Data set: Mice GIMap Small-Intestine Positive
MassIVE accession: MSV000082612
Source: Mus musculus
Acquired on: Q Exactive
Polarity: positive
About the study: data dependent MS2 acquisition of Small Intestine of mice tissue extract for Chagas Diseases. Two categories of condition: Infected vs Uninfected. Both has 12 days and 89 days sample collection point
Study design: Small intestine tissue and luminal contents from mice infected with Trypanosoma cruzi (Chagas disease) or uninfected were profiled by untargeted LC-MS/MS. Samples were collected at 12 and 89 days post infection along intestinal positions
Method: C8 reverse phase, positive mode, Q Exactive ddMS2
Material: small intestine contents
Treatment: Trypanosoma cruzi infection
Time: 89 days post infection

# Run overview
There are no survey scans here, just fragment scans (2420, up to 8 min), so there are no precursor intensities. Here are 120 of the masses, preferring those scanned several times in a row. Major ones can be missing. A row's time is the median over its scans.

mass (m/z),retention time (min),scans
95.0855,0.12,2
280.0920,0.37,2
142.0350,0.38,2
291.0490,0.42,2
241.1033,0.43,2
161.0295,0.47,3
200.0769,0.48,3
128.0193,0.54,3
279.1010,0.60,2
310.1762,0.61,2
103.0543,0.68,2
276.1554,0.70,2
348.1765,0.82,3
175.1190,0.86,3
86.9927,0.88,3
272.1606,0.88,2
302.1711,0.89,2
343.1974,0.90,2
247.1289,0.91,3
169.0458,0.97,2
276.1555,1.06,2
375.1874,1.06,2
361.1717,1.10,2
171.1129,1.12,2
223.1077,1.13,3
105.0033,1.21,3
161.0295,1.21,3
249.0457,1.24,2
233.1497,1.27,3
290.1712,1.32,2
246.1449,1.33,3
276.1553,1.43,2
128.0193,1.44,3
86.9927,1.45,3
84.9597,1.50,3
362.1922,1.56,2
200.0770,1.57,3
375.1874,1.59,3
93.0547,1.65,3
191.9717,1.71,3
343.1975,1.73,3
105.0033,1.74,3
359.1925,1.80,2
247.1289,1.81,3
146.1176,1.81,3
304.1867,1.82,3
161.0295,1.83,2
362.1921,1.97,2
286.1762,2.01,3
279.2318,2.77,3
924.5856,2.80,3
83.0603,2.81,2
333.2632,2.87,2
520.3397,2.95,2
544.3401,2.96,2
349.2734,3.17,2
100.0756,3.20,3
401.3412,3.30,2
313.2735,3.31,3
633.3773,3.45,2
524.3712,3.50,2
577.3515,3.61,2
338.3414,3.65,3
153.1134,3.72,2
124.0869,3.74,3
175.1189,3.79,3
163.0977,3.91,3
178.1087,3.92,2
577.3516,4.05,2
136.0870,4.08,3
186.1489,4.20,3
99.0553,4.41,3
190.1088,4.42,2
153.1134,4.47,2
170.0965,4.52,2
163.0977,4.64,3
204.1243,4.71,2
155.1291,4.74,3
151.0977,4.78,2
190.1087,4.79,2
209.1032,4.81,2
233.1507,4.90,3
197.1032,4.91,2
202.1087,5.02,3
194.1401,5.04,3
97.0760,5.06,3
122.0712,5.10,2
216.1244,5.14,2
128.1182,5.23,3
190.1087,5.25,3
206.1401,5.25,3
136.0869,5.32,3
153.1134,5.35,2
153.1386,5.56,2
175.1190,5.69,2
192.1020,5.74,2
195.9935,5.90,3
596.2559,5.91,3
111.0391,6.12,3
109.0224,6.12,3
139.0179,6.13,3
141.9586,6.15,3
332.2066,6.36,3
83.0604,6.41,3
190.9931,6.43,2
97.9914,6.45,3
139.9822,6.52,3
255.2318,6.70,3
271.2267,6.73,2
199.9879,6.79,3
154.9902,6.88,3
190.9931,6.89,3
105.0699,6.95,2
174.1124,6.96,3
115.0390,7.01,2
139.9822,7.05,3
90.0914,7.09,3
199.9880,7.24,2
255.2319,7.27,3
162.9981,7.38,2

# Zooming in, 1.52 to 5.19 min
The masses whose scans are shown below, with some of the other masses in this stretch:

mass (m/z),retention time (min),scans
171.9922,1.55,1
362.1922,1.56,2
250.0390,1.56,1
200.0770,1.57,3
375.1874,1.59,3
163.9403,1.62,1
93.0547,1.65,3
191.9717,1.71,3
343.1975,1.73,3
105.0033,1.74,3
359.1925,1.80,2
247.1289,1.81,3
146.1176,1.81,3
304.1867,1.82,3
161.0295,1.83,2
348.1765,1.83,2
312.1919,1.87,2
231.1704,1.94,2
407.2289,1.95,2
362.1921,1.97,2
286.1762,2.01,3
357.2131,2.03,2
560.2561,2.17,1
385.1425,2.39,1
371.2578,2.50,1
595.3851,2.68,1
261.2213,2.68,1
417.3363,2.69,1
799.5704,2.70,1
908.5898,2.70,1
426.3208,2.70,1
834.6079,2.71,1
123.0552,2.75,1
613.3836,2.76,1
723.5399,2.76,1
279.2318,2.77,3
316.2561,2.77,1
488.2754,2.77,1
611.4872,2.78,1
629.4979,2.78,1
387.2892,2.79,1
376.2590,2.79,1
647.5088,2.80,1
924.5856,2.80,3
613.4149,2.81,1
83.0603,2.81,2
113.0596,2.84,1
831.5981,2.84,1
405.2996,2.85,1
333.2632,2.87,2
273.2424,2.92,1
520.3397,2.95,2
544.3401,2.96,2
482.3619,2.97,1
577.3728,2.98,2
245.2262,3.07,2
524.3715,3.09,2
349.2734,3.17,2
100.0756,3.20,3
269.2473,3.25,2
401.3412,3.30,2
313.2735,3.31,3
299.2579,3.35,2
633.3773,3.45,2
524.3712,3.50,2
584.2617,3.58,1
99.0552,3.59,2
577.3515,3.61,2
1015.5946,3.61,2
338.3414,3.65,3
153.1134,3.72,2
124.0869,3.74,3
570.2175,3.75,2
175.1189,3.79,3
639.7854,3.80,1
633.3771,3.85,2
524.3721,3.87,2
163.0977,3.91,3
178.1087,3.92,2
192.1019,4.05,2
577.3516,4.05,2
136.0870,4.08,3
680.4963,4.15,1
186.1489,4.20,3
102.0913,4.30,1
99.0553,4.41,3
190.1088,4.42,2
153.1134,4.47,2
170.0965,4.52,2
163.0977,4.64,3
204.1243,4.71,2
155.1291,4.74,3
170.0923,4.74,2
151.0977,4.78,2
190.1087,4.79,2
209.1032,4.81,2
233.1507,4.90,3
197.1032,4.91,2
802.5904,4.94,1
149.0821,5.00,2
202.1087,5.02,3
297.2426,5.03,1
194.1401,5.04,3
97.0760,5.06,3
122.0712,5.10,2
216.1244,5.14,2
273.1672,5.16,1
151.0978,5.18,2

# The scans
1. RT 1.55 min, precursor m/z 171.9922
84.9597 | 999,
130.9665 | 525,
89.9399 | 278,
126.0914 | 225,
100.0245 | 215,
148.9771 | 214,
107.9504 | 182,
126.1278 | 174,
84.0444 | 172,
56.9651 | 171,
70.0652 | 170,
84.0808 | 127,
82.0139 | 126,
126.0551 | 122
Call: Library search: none. No formula scored well.

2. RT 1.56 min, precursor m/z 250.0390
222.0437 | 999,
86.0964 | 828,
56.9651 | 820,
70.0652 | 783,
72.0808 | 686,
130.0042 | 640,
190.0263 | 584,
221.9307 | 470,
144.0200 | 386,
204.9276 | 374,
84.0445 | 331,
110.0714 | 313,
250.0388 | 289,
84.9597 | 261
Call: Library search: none. No formula scored well. Losses from the precursor: CO to 222.0437. Low-mass fragments fit 84.0445 C4H6NO+, 72.0808 C4H10N+, 70.0652 C4H8N+. Commonly read as 84.0445 (glutamate or glutamine fragment), 70.0652 (proline immonium), though other structures fit.

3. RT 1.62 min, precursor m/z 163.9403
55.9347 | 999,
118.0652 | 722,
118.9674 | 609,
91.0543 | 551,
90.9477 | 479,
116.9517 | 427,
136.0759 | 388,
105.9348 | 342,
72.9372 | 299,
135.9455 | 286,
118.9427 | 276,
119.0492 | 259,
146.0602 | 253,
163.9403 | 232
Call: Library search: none. No formula scored well. Losses from the precursor: CO to 135.9455.

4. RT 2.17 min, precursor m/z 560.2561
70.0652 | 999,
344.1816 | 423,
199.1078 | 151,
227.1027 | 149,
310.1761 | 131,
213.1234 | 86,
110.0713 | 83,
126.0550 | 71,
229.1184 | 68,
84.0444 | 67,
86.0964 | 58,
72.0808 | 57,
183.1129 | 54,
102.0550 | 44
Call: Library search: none. Candidate ion formulas, none certain: C23H38N5O11+, score 0.16. Low-mass fragments fit 126.0550 C6H8NO2+, 110.0713 C5H8N3+, 86.0964 C5H12N+, 84.0444 C4H6NO+, 72.0808 C4H10N+, 70.0652 C4H8N+. Commonly read as 70.0652 (proline immonium), though other structures fit.

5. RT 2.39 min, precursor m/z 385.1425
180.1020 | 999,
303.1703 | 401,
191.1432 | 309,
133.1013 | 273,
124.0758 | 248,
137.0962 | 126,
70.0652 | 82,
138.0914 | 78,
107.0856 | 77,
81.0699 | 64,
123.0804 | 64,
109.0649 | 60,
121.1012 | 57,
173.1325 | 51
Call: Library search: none. Candidate ion formulas, none certain: C17H25N2O6S+, score 0.58. The first would be C17H24N2O6S as [M+H]+. Under C17H25N2O6S+: assigned product ions: 303.1703 C17H23N2O3+, 191.1432 C13H19O+, 180.1020 C10H14NO2+, 173.1325 C13H17+, 138.0914 C8H12NO+, 137.0962 C9H13O+, 133.1013 C10H13+, 124.0758 C7H10NO+, 123.0804 C8H11O+, 121.1012 C9H13+, 109.0649 C7H9O+, 107.0856 C8H11+, 81.0699 C6H9+, 70.0652 C4H8N+.

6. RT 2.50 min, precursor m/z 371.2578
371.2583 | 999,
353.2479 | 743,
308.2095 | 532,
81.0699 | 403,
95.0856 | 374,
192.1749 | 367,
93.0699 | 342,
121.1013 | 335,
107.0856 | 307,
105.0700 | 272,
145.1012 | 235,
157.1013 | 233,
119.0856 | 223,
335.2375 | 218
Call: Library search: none. No formula scored well. Losses from the precursor: H2O to 353.2479, 2 H2O to 335.2375. Low-mass fragments fit 157.1013 C12H13+, 145.1012 C11H13+, 121.1013 C9H13+, 119.0856 C9H11+, 107.0856 C8H11+, 105.0700 C8H9+, 95.0856 C7H11+, 93.0699 C7H9+, 81.0699 C6H9+.

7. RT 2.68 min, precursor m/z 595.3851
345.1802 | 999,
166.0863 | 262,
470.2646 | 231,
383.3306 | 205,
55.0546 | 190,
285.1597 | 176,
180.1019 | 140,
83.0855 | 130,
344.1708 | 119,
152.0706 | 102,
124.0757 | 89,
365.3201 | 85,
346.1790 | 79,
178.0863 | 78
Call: Composition C33H55O9+; not identified further. This scan alone may not settle the call. Much of the strong signal is not assigned to this ion.

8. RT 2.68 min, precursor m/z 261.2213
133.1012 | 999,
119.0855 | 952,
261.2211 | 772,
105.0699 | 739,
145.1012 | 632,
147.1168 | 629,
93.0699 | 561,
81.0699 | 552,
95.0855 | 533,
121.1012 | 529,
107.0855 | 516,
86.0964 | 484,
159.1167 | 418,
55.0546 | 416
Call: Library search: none. No formula scored well. Low-mass fragments fit 159.1167 C12H15+, 147.1168 C11H15+, 145.1012 C11H13+, 133.1012 C10H13+, 121.1012 C9H13+, 119.0855 C9H11+, 107.0855 C8H11+, 105.0699 C8H9+, 95.0855 C7H11+, 93.0699 C7H9+, 81.0699 C6H9+, 55.0546 C4H7+.

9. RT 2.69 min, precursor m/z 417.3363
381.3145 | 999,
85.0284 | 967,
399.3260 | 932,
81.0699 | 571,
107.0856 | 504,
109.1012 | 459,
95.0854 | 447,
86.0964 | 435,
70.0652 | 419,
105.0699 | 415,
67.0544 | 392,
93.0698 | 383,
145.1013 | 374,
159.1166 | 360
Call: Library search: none. No formula scored well. Losses from the precursor: H2O to 399.3260, 2 H2O to 381.3145. Low-mass fragments fit 159.1166 C12H15+, 145.1013 C11H13+, 109.1012 C8H13+, 107.0856 C8H11+, 105.0699 C8H9+, 95.0854 C7H11+, 93.0698 C7H9+, 86.0964 C5H12N+, 85.0284 C4H5O2+, 81.0699 C6H9+, 70.0652 C4H8N+, 67.0544 C5H7+. Commonly read as 86.0964 (leucine or isoleucine immonium), 70.0652 (proline immonium), though other structures fit.

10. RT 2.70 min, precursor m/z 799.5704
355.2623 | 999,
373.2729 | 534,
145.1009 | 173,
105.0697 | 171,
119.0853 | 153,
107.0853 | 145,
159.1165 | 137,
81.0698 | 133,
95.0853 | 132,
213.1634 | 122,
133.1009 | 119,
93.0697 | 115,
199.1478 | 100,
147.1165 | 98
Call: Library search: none. No formula scored well. Low-mass fragments fit 159.1165 C12H15+, 147.1165 C11H15+, 145.1009 C11H13+, 133.1009 C10H13+, 119.0853 C9H11+, 107.0853 C8H11+, 105.0697 C8H9+, 95.0853 C7H11+, 93.0697 C7H9+, 81.0698 C6H9+.

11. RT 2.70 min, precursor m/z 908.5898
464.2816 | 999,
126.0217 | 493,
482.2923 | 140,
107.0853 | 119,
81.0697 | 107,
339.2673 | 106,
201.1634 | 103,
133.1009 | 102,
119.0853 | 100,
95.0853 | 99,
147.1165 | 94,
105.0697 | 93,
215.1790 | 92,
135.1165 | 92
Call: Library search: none. No formula scored well. Low-mass fragments fit 147.1165 C11H15+, 135.1165 C10H15+, 133.1009 C10H13+, 119.0853 C9H11+, 107.0853 C8H11+, 105.0697 C8H9+, 95.0853 C7H11+, 81.0697 C6H9+.

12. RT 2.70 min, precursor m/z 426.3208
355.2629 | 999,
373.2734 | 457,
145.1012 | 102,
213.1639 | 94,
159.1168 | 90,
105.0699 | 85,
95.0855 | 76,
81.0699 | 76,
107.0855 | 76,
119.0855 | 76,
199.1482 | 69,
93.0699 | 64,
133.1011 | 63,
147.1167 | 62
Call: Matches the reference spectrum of cholic acid. Formula C24H40O5, ion [M+NH4]+, structure CC(CCC(=O)O)C1CCC2C3C(O)CC4CC(O)CCC4(C)C3CC(O)C12C. Compound class: Steroids and steroid derivatives.
Peaks:
  m/z 81.0699 C6H9+
  m/z 93.0699 C7H9+
  m/z 95.0855 C7H11+
  m/z 105.0699 C8H9+
  m/z 107.0855 C8H11+
  m/z 119.0855 C9H11+
  m/z 133.1011 C10H13+
  m/z 145.1012 C11H13+
  m/z 147.1167 C11H15+
  m/z 159.1168 C12H15+
  m/z 199.1482 C15H19+
  m/z 213.1639 C16H21+
  m/z 355.2629 C24H35O2+
  m/z 373.2734 C24H37O3+ loss of 2 H2O + NH3

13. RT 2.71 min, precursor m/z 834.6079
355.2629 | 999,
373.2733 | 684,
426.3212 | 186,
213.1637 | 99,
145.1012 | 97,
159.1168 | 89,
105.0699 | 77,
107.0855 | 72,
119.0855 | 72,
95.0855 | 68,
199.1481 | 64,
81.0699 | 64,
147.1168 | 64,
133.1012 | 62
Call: Appears at about the same time as scan 12, and the two masses fit one molecule, C24H40O5, as [M+NH4]+ there and [2M+NH4]+ here. [2M+NH4]+ of C24H40O5; best candidate, uncertain: cholic acid, CC(CCC(=O)O)C1CCC2C3C(O)CC4CC(O)CCC4(C)C3CC(O)C12C. Estimated probability 0.51. Likely class: Steroids and steroid derivatives. Another ion of the same compound would help confirm this.
Peaks:
  m/z 81.0699 C6H9+
  m/z 95.0855 C7H11+
  m/z 105.0699 C8H9+
  m/z 107.0855 C8H11+
  m/z 119.0855 C9H11+
  m/z 133.1012 C10H13+
  m/z 145.1012 C11H13+
  m/z 147.1168 C11H15+
  m/z 159.1168 C12H15+
  m/z 199.1481 C15H19+
  m/z 213.1637 C16H21+
  m/z 355.2629 C24H35O2+
  m/z 373.2733 C24H37O3+
  m/z 426.3212 C24H44NO5+

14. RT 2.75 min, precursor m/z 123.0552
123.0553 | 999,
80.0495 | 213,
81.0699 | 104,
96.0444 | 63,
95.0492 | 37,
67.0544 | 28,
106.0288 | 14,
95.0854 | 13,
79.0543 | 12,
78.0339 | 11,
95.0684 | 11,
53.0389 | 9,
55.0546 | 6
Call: [M+H]+ of C6H6N2O; a weak lead is Nicotinamide, NC(=O)c1cccnc1 or something close to it. Estimated probability 0.65. Likely class: Pyridines and derivatives.
Peaks:
  m/z 53.0389 C4H5+ loss of C2H2N2O
  m/z 67.0544 C5H7+ loss of CN2O
  m/z 78.0339 C5H4N+ loss of CH3NO
  m/z 80.0495 C5H6N+ loss of HNCO
  m/z 96.0444 C5H6NO+ loss of HCN
  m/z 106.0288 C6H4NO+ loss of NH3
  m/z 123.0553 C6H7N2O+ (precursor)
Candidates for C6H6N2O [M+H]+, with the chance of each:
  Nicotinamide, NC(=O)c1cccnc1: 0.40
  none of these: 0.60

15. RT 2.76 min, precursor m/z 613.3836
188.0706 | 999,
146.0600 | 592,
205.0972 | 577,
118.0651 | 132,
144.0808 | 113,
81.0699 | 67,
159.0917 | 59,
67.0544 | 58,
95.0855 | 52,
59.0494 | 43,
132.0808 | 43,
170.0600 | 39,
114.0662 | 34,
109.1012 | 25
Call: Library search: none. Candidate ion formulas, none certain: C35H53N2O7+, score 0.15. Low-mass fragments fit 159.0917 C10H11N2+, 144.0808 C10H10N+, 118.0651 C8H8N+, 95.0855 C7H11+, 81.0699 C6H9+, 67.0544 C5H7+.

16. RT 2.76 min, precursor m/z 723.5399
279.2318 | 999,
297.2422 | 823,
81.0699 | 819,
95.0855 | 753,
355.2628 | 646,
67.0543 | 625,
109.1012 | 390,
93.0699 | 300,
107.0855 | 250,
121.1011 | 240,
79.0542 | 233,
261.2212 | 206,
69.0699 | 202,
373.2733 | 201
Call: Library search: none. Candidate ion formulas, none certain: C42H75O9+, score 0.87. The first would be C42H74O9 as [M+H]+. Under C42H75O9+: fragment formulas: 373.2733 C24H37O3+, 355.2628 C24H35O2+, 297.2422 C18H33O3+, 279.2318 C18H31O2+, 261.2212 C18H29O+, 121.1011 C9H13+, 109.1012 C8H13+, 107.0855 C8H11+, 95.0855 C7H11+, 93.0699 C7H9+, 81.0699 C6H9+, 79.0542 C6H7+, 69.0699 C5H9+, 67.0543 C5H7+.

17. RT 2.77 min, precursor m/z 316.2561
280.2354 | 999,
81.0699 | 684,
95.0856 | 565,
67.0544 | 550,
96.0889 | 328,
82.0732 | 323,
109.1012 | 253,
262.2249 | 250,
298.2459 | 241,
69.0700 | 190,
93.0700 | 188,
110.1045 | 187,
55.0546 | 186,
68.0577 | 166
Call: C18H35O4+; most likely C18H34O4 as [M+H]+. No structure assigned. What was isolated is the M+1 isotope of that ion. Estimated probability 0.72.

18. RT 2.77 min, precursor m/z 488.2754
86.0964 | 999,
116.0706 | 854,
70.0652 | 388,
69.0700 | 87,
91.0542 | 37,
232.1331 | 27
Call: Tentative composition C26H38N3O6+. Estimated probability 0.88. Likely class: Carboxylic acids and derivatives.
Peaks:
  m/z 69.0700 C5H9+
  m/z 70.0652 C4H8N+
  m/z 86.0964 C5H12N+
  m/z 116.0706 C5H10NO2+

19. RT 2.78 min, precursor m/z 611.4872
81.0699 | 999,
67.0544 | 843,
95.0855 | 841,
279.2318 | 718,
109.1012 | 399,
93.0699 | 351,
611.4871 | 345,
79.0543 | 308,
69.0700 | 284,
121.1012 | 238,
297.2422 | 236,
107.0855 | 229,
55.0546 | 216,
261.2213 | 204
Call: Tentative composition C36H67O7+. Estimated probability 0.77.
Peaks:
  m/z 55.0546 C4H7+
  m/z 67.0544 C5H7+
  m/z 69.0700 C5H9+
  m/z 79.0543 C6H7+
  m/z 81.0699 C6H9+
  m/z 93.0699 C7H9+
  m/z 95.0855 C7H11+
  m/z 107.0855 C8H11+
  m/z 109.1012 C8H13+
  m/z 121.1012 C9H13+
  m/z 261.2213 C18H29O+
  m/z 279.2318 C18H31O2+
  m/z 297.2422 C18H33O3+
  m/z 611.4871 C36H67O7+ (precursor)
Candidates for C36H68O8 [M+H-H2O]+, with the chance of each:
  CCCCCC=CCC(O)C(O)CCCCCCCC(=O)OC(CCCCCCCC(=O)O)C(O)CCCCCCCCO (in silico): 0.07
  CCCCCC=CCC(O)C(O)CCCCCCCC(=O)OC(CCCCCCCC(=O)O)C(O)CC(O)CCCCCC (in silico): 0.06
  none of these: 0.87

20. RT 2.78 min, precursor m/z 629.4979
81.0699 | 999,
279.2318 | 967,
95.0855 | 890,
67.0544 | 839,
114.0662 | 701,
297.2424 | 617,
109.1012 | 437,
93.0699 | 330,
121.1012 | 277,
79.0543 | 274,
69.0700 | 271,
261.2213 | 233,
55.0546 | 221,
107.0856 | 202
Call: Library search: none. No formula scored well. Low-mass fragments fit 121.1012 C9H13+, 114.0662 C4H8N3O+, 109.1012 C8H13+, 107.0856 C8H11+, 95.0855 C7H11+, 93.0699 C7H9+, 81.0699 C6H9+, 79.0543 C6H7+, 69.0700 C5H9+, 67.0544 C5H7+, 55.0546 C4H7+.

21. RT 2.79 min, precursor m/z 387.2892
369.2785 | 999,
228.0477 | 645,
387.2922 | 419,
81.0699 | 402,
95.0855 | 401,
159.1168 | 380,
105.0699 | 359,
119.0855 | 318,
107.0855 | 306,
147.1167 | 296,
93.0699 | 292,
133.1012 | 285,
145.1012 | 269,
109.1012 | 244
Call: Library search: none. No formula scored well. Losses from the precursor: H2O to 369.2785. Low-mass fragments fit 159.1168 C12H15+, 147.1167 C11H15+, 145.1012 C11H13+, 133.1012 C10H13+, 119.0855 C9H11+, 109.1012 C8H13+, 107.0855 C8H11+, 105.0699 C8H9+, 95.0855 C7H11+, 93.0699 C7H9+, 81.0699 C6H9+.

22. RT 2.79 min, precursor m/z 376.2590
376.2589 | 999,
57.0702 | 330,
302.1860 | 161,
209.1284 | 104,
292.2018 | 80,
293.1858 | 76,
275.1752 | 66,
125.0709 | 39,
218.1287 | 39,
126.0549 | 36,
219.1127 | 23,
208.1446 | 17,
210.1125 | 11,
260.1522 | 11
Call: [M+H]+ of C21H33N3O3, probably CC(C)(C)C(=O)Nc1cc(NC(=O)C(C)(C)C)cc(NC(=O)C(C)(C)C)c1. Estimated probability 0.75. Likely class: Benzene and substituted derivatives.
Peaks:
  m/z 57.0702 C4H9+ from *C(C)(C)C
  m/z 125.0709 C6H9N2O+
  m/z 126.0549 C6H8NO2+
  m/z 208.1446 C11H18N3O+ loss of C10H16O2
  m/z 209.1284 C11H17N2O2+ loss of C10H17NO
  m/z 218.1287 C12H16N3O+ loss of C9H18O2
  m/z 219.1127 C12H15N2O2+ loss of C9H19NO
  m/z 275.1752 C16H23N2O2+ from *c1cc(NC(=O)C(C)(C)C)cc(NC(=O)C(C)(C)C)c1
  m/z 292.2018 C16H26N3O2+ from *Nc1cc(NC(=O)C(C)(C)C)cc(NC(=O)C(C)(C)C)c1
  m/z 293.1858 C16H25N2O3+ loss of C5H9N
  m/z 302.1860 C17H24N3O2+ loss of C4H10O
  m/z 376.2589 C21H34N3O3+ (precursor)
Candidates for C21H33N3O3 [M+H]+, with the chance of each:
  CC(C)(C)C(=O)Nc1cc(NC(=O)C(C)(C)C)cc(NC(=O)C(C)(C)C)c1: 0.75
  none of these: 0.25

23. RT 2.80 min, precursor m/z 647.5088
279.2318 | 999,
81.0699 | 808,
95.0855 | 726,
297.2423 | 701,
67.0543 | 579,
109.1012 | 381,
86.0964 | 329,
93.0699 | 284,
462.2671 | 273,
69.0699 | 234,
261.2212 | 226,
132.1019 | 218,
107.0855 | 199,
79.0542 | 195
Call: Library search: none. No formula scored well. Low-mass fragments fit 132.1019 C6H14NO2+, 109.1012 C8H13+, 107.0855 C8H11+, 95.0855 C7H11+, 93.0699 C7H9+, 86.0964 C5H12N+, 81.0699 C6H9+, 79.0542 C6H7+, 69.0699 C5H9+, 67.0543 C5H7+. Commonly read as 86.0964 (leucine or isoleucine immonium), though other structures fit.

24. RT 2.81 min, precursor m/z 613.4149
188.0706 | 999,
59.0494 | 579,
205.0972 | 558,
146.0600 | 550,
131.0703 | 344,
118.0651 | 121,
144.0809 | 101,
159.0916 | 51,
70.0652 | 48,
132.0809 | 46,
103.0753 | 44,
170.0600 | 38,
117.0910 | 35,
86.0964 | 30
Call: Tentative composition C30H61O12+. This scan alone may not settle the call. Much of the strong signal is not assigned to this ion.

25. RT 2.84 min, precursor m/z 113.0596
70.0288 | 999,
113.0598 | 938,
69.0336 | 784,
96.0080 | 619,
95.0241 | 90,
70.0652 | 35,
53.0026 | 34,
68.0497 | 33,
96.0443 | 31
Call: Composition C6H9O2+; not identified further.

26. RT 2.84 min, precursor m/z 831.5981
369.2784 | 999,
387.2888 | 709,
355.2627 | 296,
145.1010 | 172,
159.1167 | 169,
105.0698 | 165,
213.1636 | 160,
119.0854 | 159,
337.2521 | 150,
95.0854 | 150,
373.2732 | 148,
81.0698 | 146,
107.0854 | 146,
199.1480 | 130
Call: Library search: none. No formula scored well. Low-mass fragments fit 159.1167 C12H15+, 145.1010 C11H13+, 119.0854 C9H11+, 107.0854 C8H11+, 105.0698 C8H9+, 95.0854 C7H11+, 81.0698 C6H9+.

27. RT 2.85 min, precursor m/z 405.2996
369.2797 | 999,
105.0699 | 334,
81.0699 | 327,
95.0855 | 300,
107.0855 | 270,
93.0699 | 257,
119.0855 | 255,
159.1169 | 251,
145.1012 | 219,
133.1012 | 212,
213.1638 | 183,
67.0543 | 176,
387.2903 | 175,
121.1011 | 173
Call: Likely COC(=O)CCC(C)C1CCC2C3CC(=O)C4CC(O)CCC4(C)C3CCC12C or a close isomer (C25H40O4, [M+H]+). Estimated probability 0.89. Likely class: Steroids and steroid derivatives.
Peaks:
  m/z 67.0543 C5H7+
  m/z 81.0699 C6H9+
  m/z 93.0699 C7H9+
  m/z 95.0855 C7H11+
  m/z 105.0699 C8H9+
  m/z 107.0855 C8H11+
  m/z 119.0855 C9H11+
  m/z 121.1011 C9H13+
  m/z 133.1012 C10H13+
  m/z 145.1012 C11H13+
  m/z 159.1169 C12H15+
  m/z 213.1638 C16H21+ loss of C9H20O4
  m/z 369.2797 C25H37O2+ loss of 2 H2O
  m/z 387.2903 C25H39O3+ loss of H2O
Candidates for C25H40O4 [M+H]+, with the chance of each:
  COC(=O)CCC(C)C1CCC2C3CC(=O)C4CC(O)CCC4(C)C3CCC12C: 0.18
  COC(=O)CCC(C)C1CCC2C3C(=O)CC4CC(O)CCC4(C)C3CCC12C: 0.11
  COC(=O)CCC(C)C1CCC2C3CCC4CC(O)CCC4(C)C34OC4CC12C: 0.06
  COC(=O)CCC(C)C1CCC2C3CCC4COC(=O)CCC4(C)C3CCC12C: 0.03
  COC(=O)CCC(C)C1CCC2C3CCC4CC(=O)CCC4(C)C3CC(O)C12C: 0.03
  none of these: 0.59

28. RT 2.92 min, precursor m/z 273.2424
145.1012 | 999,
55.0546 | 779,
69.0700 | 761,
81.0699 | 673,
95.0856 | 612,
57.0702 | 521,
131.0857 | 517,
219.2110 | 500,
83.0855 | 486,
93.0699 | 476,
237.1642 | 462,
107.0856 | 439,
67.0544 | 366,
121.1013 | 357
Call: C16H33O3+; most likely C16H32O3 as [M+H]+. No structure assigned. Estimated probability 0.95. Likely class: Fatty Acyls.
Peaks:
  m/z 55.0546 C4H7+
  m/z 57.0702 C4H9+
  m/z 67.0544 C5H7+
  m/z 69.0700 C5H9+
  m/z 81.0699 C6H9+
  m/z 83.0855 C6H11+ loss of C10H22O3
  m/z 93.0699 C7H9+
  m/z 95.0856 C7H11+
  m/z 107.0856 C8H11+
  m/z 121.1013 C9H13+
  m/z 219.2110 C16H27+ loss of 3 H2O

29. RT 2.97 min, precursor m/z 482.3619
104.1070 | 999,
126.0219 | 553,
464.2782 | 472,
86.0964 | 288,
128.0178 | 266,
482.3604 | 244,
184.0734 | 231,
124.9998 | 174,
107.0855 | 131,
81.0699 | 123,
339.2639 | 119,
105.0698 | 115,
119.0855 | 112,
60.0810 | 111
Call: Tentatively the lipid LPC O-16:0 (C24H52NO6P, [M+H]+). This scan alone may not settle the call. Estimated probability 0.61.
Peaks:
  m/z 60.0810 C3H10N+
  m/z 81.0699 C6H9+
  m/z 86.0964 C5H12N+
  m/z 104.1070 C5H14NO+
  m/z 105.0698 C8H9+
  m/z 107.0855 C8H11+
  m/z 119.0855 C9H11+
  m/z 124.9998 C2H6O4P+
  m/z 184.0734 C5H15NO4P+
  m/z 482.3604 C24H53NO6P+ (precursor)

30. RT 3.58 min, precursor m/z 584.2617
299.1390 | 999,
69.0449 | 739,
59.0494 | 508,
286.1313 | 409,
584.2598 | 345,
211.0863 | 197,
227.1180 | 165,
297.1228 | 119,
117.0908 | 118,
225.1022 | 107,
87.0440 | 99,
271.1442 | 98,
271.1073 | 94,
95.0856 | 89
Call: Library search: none. No formula scored well. Low-mass fragments fit 117.0908 C6H13O2+, 95.0856 C7H11+, 87.0440 C4H7O2+, 69.0449 C3H5N2+, 59.0494 C3H7O+.

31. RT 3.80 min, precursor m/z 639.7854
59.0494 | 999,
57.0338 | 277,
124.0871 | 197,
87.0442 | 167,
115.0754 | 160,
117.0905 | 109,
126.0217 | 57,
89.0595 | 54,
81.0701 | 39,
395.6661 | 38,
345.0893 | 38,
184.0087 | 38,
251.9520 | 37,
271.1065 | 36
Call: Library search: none. No formula scored well. Low-mass fragments fit 124.0871 C6H10N3+, 115.0754 C6H11O2+, 89.0595 C4H9O2+, 87.0442 C4H7O2+, 59.0494 C3H7O+, 57.0338 C3H5O+.

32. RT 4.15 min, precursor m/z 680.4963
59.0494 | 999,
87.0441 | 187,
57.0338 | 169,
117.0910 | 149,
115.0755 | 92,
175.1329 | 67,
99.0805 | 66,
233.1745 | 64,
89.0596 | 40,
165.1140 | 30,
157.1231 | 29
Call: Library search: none. No formula scored well. Low-mass fragments fit 117.0910 C6H13O2+, 115.0755 C6H11O2+, 99.0805 C6H11O+, 87.0441 C4H7O2+, 59.0494 C3H7O+, 57.0338 C3H5O+.

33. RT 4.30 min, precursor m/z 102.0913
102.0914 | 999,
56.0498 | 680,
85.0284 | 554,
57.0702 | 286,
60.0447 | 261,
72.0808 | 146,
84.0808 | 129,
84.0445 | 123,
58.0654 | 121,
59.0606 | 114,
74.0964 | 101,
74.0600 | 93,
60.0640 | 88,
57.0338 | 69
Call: Composition C5H12NO+; not identified further. This scan alone may not settle the call. Estimated probability 0.97.
Peaks:
  m/z 56.0498 C3H6N+ loss of C2H6O
  m/z 57.0338 C3H5O+ loss of C2H7N
  m/z 57.0702 C4H9+ loss of CH3NO
  m/z 58.0654 C3H8N+ loss of C2H4O
  m/z 60.0447 C2H6NO+ loss of C3H6
  m/z 72.0808 C4H10N+ loss of CH2O
  m/z 74.0600 C3H8NO+ loss of C2H4
  m/z 74.0964 C4H12N+ loss of CO
  m/z 84.0808 C5H10N+ loss of H2O
  m/z 102.0914 C5H12NO+ (precursor)

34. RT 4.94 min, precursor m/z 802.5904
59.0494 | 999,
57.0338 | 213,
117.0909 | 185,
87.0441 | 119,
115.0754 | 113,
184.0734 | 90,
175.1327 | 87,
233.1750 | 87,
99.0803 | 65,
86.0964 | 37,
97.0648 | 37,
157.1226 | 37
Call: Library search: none. No formula scored well. Low-mass fragments fit 117.0909 C6H13O2+, 115.0754 C6H11O2+, 99.0803 C6H11O+, 87.0441 C4H7O2+, 59.0494 C3H7O+, 57.0338 C3H5O+.

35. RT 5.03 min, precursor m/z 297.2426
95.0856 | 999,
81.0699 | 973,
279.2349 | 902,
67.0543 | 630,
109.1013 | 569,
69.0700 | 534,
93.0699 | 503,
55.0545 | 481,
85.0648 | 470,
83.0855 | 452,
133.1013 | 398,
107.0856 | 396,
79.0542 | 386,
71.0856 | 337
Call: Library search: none. No formula scored well. Low-mass fragments fit 109.1013 C8H13+, 107.0856 C8H11+, 95.0856 C7H11+, 93.0699 C7H9+, 85.0648 C5H9O+, 83.0855 C6H11+, 81.0699 C6H9+, 79.0542 C6H7+, 71.0856 C5H11+, 69.0700 C5H9+, 67.0543 C5H7+, 55.0545 C4H7+.

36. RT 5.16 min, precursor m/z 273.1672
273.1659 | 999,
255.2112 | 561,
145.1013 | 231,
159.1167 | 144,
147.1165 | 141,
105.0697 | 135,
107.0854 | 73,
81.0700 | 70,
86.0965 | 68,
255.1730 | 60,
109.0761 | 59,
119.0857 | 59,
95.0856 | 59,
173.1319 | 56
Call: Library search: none. No formula scored well. Low-mass fragments fit 173.1319 C13H17+, 159.1167 C12H15+, 147.1165 C11H15+, 145.1013 C11H13+, 119.0857 C9H11+, 109.0761 C6H9N2+, 107.0854 C8H11+, 105.0697 C8H9+, 95.0856 C7H11+, 86.0965 C5H12N+, 81.0700 C6H9+.

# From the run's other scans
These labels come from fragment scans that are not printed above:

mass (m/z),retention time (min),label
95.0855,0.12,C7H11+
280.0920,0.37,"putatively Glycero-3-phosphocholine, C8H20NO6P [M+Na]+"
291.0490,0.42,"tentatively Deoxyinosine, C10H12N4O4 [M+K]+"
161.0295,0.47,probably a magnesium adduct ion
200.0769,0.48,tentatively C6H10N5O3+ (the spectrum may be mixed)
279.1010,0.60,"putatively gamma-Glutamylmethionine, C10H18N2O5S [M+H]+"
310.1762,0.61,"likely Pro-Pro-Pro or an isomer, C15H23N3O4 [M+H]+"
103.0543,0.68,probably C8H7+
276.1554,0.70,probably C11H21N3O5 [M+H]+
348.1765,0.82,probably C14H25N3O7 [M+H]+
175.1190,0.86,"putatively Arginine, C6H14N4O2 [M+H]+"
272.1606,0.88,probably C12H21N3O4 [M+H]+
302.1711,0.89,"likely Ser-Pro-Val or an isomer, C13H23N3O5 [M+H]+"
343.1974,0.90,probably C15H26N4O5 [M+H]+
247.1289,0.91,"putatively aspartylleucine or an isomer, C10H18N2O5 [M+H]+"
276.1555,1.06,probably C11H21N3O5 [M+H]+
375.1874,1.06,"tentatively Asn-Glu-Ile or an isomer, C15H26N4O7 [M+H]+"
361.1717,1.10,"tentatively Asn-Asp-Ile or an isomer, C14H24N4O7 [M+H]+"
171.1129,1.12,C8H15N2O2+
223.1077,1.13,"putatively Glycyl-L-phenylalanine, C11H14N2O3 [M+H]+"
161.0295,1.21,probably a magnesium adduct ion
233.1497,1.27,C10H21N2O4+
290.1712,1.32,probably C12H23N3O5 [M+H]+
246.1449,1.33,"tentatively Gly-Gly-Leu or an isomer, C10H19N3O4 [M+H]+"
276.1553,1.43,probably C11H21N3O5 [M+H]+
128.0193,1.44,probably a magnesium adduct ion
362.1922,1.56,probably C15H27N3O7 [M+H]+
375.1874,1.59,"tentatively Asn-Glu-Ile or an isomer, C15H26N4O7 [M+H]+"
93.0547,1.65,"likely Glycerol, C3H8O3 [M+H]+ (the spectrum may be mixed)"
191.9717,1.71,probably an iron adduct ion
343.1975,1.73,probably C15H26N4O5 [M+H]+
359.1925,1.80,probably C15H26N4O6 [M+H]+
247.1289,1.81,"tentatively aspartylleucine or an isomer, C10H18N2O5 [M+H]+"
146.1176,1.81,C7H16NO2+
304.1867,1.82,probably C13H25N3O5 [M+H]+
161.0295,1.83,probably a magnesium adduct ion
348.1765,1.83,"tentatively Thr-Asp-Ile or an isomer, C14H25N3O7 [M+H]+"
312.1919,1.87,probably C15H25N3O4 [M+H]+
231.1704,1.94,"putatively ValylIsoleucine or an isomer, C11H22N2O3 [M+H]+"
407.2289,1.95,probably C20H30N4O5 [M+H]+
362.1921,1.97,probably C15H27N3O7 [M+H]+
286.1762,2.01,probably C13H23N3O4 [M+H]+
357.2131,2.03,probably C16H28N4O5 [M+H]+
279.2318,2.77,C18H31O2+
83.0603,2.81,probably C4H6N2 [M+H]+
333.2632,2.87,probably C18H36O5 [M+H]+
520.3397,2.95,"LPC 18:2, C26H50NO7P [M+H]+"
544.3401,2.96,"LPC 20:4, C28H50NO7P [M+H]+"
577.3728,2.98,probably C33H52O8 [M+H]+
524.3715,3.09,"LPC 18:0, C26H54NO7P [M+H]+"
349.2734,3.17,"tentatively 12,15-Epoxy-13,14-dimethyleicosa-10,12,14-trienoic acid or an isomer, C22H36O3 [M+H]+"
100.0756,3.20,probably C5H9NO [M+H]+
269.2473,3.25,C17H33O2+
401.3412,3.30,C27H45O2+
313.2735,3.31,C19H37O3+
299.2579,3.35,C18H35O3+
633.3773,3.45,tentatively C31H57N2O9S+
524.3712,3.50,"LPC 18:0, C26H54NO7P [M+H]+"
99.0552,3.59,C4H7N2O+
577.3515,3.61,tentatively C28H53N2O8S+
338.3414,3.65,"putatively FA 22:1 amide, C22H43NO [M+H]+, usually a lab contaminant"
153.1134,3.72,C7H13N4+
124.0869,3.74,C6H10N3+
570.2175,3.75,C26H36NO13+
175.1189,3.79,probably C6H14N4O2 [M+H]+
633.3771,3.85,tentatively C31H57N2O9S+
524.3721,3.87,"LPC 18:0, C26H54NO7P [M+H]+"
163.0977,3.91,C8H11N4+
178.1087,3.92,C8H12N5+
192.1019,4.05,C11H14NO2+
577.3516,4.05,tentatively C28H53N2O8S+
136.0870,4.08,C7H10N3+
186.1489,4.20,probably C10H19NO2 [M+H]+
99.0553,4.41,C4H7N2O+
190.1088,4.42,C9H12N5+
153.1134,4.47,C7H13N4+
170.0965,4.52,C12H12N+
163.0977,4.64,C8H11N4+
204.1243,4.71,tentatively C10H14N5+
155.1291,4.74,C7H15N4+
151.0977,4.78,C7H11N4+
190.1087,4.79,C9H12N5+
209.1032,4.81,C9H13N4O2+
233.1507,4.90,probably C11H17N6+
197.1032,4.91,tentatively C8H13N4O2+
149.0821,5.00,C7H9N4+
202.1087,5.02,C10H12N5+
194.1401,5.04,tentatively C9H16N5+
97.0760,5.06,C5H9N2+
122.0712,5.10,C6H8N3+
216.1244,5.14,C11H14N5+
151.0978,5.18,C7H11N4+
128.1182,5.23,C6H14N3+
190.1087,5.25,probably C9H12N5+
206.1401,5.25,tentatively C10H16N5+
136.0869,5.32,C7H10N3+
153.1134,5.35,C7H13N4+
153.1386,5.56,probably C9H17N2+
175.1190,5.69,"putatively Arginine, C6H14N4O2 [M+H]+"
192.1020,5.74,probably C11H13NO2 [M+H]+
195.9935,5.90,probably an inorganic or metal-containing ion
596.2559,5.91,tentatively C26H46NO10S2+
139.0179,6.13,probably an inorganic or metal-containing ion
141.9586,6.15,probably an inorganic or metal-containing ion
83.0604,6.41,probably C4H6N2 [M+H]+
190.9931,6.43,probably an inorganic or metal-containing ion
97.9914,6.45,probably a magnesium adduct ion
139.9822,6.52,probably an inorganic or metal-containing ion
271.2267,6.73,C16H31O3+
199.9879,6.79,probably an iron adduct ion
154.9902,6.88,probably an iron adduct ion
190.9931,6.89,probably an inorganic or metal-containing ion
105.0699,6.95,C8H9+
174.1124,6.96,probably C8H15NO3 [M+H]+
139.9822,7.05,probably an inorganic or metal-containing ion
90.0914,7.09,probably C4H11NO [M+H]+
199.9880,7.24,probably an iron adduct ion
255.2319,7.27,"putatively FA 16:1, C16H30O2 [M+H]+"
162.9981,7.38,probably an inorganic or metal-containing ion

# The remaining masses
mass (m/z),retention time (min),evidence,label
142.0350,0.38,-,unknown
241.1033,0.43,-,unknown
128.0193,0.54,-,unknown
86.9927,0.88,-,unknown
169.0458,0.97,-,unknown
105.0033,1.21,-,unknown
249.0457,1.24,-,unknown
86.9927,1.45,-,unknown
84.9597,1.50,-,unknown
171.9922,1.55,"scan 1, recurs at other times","unknown (perhaps background, or a peak's tail)"
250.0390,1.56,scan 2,unknown
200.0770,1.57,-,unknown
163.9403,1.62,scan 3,unknown
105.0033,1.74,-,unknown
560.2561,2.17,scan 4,unknown
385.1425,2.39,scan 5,unknown
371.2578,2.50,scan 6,unknown
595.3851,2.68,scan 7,probably C33H55O9+ (the spectrum may be mixed)
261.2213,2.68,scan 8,unknown
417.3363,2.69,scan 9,unknown
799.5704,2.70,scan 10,unknown
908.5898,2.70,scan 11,unknown
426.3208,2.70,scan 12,"putatively cholic acid, C24H40O5 [M+NH4]+"
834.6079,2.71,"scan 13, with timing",probably [2M+NH4]+ of the molecule that gives 426.3208 (putatively cholic acid)
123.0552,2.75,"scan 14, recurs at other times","tentatively Nicotinamide or an isomer, C6H6N2O [M+H]+ (perhaps background, or a peak's tail)"
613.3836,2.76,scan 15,unknown
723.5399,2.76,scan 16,unknown
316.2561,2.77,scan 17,perhaps an isotope peak of C18H35O4+
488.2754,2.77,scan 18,tentatively C26H38N3O6+
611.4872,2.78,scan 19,tentatively C36H67O7+
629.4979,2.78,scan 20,unknown
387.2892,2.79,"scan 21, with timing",probably [M+H-H2O]+ of the molecule that gives 405.2996 (C25H40O4)
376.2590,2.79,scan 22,"likely CC(C)(C)C(=O)Nc1cc(NC(=O)C(C)(C)C)cc(NC(=O)C(C)(C)C)c1, C21H33N3O3 [M+H]+, usually a lab contaminant"
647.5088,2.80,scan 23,unknown
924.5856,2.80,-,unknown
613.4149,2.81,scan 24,tentatively C30H61O12+ (the spectrum may be mixed)
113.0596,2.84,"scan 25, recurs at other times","probably C6H9O2+ (perhaps background, or a peak's tail)"
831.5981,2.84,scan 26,unknown
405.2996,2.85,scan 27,"likely COC(=O)CCC(C)C1CCC2C3CC(=O)C4CC(O)CCC4(C)C3CCC12C or an isomer, C25H40O4 [M+H]+"
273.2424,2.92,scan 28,probably C16H32O3 [M+H]+
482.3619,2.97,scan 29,"tentatively LPC O-16:0, C24H52NO6P [M+H]+"
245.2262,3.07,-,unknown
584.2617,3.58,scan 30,unknown
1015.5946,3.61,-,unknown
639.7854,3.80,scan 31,unknown
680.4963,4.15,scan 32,unknown
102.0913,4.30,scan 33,probably C5H12NO+
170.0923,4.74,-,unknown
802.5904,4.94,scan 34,unknown
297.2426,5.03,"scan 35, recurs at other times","unknown (perhaps background, or a peak's tail)"
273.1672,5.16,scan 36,unknown
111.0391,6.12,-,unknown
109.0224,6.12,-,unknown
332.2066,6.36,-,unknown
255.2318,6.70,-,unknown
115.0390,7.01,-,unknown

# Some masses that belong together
- At 2.70 min, 2 masses probably come from one molecule, putatively cholic acid (C24H40O5): 426.3208 [M+NH4]+ and 834.6079 [2M+NH4]+.
- At 2.85 min, 2 masses probably come from one molecule, likely COC(=O)CCC(C)C1CCC2C3CC(=O)C4CC(O)CCC4(C)C3CCC12C or an isomer (C25H40O4): 405.2996 [M+H]+ and 387.2892 [M+H-H2O]+.